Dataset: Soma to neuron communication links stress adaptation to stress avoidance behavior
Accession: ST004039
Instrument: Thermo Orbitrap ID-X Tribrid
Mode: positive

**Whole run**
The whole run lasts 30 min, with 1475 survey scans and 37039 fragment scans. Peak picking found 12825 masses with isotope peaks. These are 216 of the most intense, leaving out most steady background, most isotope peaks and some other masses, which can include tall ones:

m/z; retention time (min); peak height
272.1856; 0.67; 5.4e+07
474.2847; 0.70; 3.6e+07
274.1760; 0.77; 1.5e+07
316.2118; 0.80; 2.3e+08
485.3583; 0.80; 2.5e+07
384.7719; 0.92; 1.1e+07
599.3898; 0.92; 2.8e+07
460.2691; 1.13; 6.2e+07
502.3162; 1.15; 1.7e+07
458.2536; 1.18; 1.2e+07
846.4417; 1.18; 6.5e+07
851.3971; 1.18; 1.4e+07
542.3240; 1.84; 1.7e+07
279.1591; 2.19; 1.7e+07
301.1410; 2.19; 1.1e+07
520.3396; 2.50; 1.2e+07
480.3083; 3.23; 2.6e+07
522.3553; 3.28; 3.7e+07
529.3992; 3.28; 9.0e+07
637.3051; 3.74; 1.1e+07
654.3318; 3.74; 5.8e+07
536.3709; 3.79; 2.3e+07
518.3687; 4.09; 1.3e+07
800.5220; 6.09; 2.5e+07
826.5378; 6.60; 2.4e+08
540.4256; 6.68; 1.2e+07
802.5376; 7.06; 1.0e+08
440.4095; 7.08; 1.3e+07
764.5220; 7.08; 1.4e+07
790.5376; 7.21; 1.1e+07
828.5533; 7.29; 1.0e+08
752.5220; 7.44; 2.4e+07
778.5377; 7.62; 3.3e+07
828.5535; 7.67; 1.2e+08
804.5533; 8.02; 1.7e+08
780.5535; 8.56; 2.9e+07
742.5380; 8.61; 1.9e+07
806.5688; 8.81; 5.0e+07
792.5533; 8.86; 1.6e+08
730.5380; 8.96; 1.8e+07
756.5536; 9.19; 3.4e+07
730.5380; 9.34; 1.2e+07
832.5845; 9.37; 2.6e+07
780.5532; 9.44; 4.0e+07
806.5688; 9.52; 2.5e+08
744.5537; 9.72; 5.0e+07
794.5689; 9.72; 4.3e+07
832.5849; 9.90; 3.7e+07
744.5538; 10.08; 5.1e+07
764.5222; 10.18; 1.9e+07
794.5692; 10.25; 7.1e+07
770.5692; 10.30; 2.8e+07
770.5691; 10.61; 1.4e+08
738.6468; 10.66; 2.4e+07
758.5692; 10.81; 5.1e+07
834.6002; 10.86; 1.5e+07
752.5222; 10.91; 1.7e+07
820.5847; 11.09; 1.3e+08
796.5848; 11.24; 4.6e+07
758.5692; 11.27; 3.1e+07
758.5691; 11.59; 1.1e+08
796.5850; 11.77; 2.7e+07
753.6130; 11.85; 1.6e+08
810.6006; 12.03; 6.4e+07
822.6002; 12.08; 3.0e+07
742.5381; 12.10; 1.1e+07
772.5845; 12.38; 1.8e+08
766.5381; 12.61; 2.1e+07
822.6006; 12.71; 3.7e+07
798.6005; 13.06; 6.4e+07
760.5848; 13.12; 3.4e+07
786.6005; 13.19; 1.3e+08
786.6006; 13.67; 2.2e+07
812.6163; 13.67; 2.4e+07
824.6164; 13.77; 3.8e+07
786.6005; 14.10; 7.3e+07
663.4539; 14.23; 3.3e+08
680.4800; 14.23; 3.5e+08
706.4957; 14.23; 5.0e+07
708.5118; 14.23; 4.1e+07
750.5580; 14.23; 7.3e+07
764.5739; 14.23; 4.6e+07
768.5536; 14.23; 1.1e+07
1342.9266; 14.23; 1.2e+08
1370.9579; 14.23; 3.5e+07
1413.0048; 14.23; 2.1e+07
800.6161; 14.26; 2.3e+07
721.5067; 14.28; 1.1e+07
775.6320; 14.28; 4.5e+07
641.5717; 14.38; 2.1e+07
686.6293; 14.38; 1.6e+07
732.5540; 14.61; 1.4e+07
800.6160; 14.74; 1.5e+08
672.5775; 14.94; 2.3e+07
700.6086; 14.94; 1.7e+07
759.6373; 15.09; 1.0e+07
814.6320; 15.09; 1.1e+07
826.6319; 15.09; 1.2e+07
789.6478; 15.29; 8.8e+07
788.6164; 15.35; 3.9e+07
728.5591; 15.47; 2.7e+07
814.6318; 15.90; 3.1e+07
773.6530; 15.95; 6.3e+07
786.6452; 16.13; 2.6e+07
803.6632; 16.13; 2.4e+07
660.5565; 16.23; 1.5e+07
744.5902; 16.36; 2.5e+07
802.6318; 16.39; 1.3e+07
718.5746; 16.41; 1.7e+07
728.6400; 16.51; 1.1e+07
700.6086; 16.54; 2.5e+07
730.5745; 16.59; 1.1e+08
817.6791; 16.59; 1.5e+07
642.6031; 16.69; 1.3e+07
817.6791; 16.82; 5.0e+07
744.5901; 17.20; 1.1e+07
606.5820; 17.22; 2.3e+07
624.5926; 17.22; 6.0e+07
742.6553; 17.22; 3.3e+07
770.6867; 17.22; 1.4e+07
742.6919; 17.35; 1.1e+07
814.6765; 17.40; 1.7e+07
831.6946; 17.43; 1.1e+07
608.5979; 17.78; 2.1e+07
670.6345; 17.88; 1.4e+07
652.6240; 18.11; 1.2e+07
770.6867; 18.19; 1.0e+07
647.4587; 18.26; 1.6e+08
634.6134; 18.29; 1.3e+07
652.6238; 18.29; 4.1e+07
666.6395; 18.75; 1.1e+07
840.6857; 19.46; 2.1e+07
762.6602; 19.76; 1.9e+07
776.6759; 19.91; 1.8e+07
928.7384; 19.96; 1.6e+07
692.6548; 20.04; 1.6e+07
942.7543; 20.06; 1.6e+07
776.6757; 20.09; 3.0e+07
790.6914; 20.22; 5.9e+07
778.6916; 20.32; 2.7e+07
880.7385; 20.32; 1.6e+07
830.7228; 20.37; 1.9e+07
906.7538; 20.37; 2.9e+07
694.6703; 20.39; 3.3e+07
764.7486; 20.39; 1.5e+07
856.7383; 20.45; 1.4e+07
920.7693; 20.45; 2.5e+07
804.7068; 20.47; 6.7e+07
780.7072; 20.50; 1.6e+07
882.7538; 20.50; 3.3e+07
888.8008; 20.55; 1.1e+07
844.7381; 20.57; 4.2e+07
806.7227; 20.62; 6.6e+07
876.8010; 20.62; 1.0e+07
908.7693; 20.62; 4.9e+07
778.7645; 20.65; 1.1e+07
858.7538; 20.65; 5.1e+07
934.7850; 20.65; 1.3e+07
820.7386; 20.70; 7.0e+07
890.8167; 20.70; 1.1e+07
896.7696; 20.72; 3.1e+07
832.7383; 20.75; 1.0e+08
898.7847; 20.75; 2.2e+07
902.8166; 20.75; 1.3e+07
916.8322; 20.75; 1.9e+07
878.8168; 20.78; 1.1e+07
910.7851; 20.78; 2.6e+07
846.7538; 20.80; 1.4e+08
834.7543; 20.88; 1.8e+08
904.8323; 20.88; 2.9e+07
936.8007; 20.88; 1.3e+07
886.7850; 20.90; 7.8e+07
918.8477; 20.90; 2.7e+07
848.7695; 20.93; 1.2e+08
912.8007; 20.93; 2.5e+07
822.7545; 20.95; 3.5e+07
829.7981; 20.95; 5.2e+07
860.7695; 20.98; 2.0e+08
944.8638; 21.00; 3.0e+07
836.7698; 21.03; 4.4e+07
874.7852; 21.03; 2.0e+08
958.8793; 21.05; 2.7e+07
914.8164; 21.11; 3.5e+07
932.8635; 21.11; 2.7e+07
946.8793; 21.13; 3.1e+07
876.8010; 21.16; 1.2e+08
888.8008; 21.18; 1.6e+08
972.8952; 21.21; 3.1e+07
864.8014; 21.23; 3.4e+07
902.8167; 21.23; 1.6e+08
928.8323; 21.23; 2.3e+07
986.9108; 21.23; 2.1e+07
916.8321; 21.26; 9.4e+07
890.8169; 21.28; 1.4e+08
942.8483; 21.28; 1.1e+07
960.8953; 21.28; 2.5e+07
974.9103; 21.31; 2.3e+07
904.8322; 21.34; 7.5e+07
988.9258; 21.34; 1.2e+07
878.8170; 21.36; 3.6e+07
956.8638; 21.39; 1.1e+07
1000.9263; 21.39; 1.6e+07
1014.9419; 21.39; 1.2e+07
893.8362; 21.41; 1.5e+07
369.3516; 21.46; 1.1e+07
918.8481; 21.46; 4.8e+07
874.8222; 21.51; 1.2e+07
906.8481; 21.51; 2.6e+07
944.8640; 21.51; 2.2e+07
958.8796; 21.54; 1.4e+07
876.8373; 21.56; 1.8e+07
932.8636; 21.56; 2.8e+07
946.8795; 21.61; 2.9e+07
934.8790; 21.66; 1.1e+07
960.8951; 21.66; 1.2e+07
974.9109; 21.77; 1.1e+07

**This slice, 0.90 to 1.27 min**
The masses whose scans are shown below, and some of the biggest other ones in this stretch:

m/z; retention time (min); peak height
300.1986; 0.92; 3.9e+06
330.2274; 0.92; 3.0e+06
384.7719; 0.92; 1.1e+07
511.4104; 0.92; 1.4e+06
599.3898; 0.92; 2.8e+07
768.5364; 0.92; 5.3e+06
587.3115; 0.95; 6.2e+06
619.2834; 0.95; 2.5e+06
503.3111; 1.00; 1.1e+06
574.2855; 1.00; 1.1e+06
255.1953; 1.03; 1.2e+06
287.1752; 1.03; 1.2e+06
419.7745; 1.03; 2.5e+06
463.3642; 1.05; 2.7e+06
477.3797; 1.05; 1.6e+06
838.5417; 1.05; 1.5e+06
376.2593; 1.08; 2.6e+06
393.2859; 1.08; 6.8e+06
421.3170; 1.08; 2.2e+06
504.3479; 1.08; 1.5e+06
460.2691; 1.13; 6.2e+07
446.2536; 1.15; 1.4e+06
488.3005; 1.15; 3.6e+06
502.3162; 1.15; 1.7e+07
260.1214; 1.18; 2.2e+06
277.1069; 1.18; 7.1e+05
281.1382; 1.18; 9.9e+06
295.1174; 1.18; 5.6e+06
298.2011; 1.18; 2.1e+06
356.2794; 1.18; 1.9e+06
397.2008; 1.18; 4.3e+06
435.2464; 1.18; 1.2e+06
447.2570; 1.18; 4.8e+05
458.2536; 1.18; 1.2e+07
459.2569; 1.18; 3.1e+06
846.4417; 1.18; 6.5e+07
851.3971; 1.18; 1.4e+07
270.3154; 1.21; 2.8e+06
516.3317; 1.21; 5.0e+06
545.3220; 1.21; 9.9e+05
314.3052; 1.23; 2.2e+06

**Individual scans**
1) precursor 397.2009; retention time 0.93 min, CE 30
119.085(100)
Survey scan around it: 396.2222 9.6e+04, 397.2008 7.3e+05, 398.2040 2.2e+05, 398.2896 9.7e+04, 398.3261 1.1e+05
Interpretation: The ion is C24H29O5+. Estimated probability 0.96.
Ranked candidates for C24H30O6 [M+H-H2O]+: Dimethyldibenzylidene sorbitol, Cc1ccc(C2OC3COC(c4ccc(C)c(C)c4)OC3C(C(O)CO)O2)cc1C (0.21); Cc1ccc(C)c(C2OC3COC(c4cc(C)ccc4C)OC3C(C(O)CO)O2)c1 (0.07); other (0.72)
Peaks: 119.085 C9H11+

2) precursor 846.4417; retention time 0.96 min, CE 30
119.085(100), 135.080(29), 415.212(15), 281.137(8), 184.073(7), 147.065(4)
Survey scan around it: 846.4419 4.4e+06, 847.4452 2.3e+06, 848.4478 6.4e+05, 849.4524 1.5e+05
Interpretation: Tentative composition C48H64NO12+. This ion alone may not settle the call. Estimated probability 0.71.
Peaks: 119.085 C9H11+; 135.080 C9H11O+; 147.065 C6H11O4+; 281.137 C15H21O5+; 415.212 C24H31O6+

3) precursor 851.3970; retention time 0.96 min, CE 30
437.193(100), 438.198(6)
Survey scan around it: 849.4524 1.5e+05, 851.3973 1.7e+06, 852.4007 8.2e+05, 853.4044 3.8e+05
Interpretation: Tentative composition C48H60NaO12+. Estimated probability 0.73.
Peaks: 437.193 C24H30NaO6+

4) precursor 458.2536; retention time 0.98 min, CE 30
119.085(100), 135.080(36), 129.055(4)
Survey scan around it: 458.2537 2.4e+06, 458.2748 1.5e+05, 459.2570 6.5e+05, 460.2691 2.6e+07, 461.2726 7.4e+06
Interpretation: Level 4: C26H36NO6+.
Peaks: 119.085 C9H11+; 129.055 C6H9O3+; 135.080 C9H11O+

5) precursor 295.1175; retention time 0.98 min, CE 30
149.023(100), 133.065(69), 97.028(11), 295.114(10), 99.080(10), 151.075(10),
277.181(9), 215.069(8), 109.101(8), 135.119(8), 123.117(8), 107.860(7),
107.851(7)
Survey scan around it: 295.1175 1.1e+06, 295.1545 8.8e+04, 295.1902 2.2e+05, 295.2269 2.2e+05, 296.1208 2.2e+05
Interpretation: The ion is C15H19O6+. Estimated probability 0.99.
Peaks: 97.028 C5H5O2+; 99.080 C6H11O+; 109.101 C8H13+; 123.117 C9H15+; 133.065 C9H9O+; 149.023 C8H5O3+; 151.075 C9H11O2+; 215.069 C13H11O3+; 295.114 C15H19O6+ precursor

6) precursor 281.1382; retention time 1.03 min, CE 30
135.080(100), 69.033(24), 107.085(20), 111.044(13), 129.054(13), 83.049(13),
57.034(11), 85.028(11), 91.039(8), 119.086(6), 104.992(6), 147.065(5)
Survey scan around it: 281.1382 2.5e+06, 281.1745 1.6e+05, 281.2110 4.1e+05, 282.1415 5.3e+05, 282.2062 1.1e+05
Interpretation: The ion is C15H21O5+. Estimated probability 1.00.
Ranked candidates for C15H22O6 [M+H-H2O]+: Cc1ccc(C2OC(CO)C(O)C(C(O)CO)O2)cc1C (0.27); Cc1ccc(C2OCC(O)C(C(O)C(O)CO)O2)cc1C (0.09); Cc1ccc(C2OCC(O)C(C(O)C(O)CO)O2)c(C)c1 (0.07); other (0.57)
Peaks: 57.034 C3H5O+; 69.033 C4H5O+; 83.049 C5H7O+; 85.028 C4H5O2+; 91.039 C3H7O3+; 107.085 C8H11+; 111.044 C6H7O2+; 119.086 C9H11+; 129.054 C6H9O3+; 135.080 C9H11O+; 147.065 C6H11O4+

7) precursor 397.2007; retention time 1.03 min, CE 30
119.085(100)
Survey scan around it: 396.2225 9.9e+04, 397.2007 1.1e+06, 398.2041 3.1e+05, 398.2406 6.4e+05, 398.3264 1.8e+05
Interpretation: The ion is C24H29O5+. Estimated probability 0.96.
Peaks: 119.085 C9H11+

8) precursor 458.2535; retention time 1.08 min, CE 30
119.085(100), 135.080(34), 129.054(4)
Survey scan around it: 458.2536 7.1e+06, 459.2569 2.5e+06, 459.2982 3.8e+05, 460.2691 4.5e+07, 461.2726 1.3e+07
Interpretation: The ion is best explained as C26H36NO6+.
Peaks: 119.085 C9H11+; 129.054 C6H9O3+; 135.080 C9H11O+

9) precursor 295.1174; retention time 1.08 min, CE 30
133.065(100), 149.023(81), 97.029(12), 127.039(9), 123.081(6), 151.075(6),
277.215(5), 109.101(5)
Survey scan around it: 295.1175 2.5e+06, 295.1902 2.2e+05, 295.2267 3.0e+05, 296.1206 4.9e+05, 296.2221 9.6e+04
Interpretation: The ion is C15H19O6+. Estimated probability 0.99.
Peaks: 97.029 C5H5O2+; 109.101 C8H13+; 123.081 C8H11O+; 127.039 C6H7O3+; 133.065 C9H9O+; 149.023 C8H5O3+; 151.075 C9H11O2+

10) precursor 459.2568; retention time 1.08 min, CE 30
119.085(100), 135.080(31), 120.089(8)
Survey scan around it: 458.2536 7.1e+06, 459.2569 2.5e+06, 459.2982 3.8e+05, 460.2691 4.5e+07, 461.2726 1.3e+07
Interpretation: Fragments with one fitting formula: 135.080 C9H11O+, 119.085 C9H11+. No formula scored well. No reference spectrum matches.

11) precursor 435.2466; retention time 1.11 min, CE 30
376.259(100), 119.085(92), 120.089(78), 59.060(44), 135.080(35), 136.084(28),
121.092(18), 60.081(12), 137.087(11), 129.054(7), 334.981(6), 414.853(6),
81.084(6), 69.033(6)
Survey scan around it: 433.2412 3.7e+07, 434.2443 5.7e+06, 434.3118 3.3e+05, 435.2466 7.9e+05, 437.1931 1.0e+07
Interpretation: Fragments with one fitting formula: 135.080 C9H11O+, 129.054 C6H9O3+, 119.085 C9H11+, 69.033 C4H5O+, 60.081 C3H10N+, 59.060 C2H7N2+. No formula scored well. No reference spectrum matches.

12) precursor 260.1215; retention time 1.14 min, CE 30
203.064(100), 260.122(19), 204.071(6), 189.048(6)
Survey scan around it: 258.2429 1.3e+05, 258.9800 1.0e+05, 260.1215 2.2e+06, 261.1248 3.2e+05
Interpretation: Level 4: C14H17N3S | [M+H]+.
Peaks: 189.048 C10H9N2S+; 203.064 C11H11N2S+; 260.122 C14H18N3S+ precursor

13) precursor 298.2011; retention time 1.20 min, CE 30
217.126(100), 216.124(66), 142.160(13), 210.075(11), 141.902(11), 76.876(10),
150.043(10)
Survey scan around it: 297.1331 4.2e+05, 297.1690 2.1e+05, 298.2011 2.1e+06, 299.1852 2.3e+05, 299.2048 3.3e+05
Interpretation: The ion is C16H28NO4+. This ion alone may not settle the call. Much of the strong signal is not assigned to this ion.

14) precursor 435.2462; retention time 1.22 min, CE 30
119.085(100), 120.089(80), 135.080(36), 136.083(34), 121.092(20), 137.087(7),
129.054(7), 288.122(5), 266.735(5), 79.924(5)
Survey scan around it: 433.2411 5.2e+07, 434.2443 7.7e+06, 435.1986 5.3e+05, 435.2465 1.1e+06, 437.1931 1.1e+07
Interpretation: Fragments with one fitting formula: 135.080 C9H11O+, 129.054 C6H9O3+, 119.085 C9H11+. No formula scored well. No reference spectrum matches.

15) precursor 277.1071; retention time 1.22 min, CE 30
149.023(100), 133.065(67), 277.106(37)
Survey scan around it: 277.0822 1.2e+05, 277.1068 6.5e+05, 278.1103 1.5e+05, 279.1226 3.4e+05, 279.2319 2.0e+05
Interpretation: The ion is C15H17O5+. Estimated probability 0.99. Likely class: Benzene and substituted derivatives.
Peaks: 133.065 C9H9O+; 149.023 C8H5O3+; 277.106 C15H17O5+ precursor

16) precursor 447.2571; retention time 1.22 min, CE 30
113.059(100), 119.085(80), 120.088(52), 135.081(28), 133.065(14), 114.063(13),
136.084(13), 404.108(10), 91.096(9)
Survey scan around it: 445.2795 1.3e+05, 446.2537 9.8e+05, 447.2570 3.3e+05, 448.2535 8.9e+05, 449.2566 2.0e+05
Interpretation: C25H36NO6+; most likely C25H32O6 as [M+NH4]+. No structure assigned. The selected precursor is its M+1 isotope peak. Estimated probability 0.84.

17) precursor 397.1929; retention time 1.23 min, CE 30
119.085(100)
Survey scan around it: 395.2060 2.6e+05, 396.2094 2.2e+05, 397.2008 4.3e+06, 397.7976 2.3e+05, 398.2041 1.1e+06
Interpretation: Fragments with one fitting formula: 119.085 C9H11+. Ranked ion formulas (unconfirmed): C25H30ClO2+ 0.23. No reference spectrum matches.

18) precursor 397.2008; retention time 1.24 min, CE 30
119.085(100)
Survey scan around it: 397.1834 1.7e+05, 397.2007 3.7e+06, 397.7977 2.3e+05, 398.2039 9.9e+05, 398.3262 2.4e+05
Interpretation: The ion is C24H29O5+. Estimated probability 0.96.
Peaks: 119.085 C9H11+

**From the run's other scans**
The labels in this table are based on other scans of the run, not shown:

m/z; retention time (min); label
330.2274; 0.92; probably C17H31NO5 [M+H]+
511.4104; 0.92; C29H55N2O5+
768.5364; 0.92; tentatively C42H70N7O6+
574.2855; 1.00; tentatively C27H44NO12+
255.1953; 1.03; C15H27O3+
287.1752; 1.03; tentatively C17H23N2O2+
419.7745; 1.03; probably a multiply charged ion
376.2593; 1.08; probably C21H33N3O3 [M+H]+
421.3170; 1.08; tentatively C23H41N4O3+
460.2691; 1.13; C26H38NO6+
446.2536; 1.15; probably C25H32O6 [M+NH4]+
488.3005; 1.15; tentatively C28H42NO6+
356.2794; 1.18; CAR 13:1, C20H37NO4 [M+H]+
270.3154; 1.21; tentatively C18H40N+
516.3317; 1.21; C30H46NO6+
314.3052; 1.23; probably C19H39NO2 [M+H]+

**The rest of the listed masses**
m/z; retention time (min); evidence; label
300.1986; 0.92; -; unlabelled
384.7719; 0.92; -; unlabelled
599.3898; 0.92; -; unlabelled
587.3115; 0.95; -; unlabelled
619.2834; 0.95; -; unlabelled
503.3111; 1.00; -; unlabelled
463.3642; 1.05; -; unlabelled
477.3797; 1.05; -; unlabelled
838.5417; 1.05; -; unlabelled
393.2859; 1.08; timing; probably [M+NH4]+ of the molecule that gives 376.2593 (C21H33N3O3)
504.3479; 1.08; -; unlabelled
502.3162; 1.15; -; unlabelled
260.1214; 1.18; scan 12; probably C14H17N3S [M+H]+
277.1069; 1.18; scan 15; C15H17O5+
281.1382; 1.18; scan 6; C15H21O5+
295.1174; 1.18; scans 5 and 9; C15H19O6+
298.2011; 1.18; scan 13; probably C16H28NO4+ (the spectrum may be mixed)
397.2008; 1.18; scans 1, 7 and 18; C24H29O5+
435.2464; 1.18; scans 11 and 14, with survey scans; probably an isotope peak of 432.2378
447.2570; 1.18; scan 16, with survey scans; probably an isotope peak of 446.2536
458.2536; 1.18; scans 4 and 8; C26H36NO6+
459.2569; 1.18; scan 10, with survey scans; probably an isotope peak of 458.2536
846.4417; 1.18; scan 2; tentatively C48H64NO12+
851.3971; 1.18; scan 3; tentatively C48H60NaO12+
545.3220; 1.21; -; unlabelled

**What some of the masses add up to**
- At 1.08 min, 2 masses probably come from one molecule, C21H33N3O3: 376.2593 [M+H]+ and 393.2859 [M+NH4]+.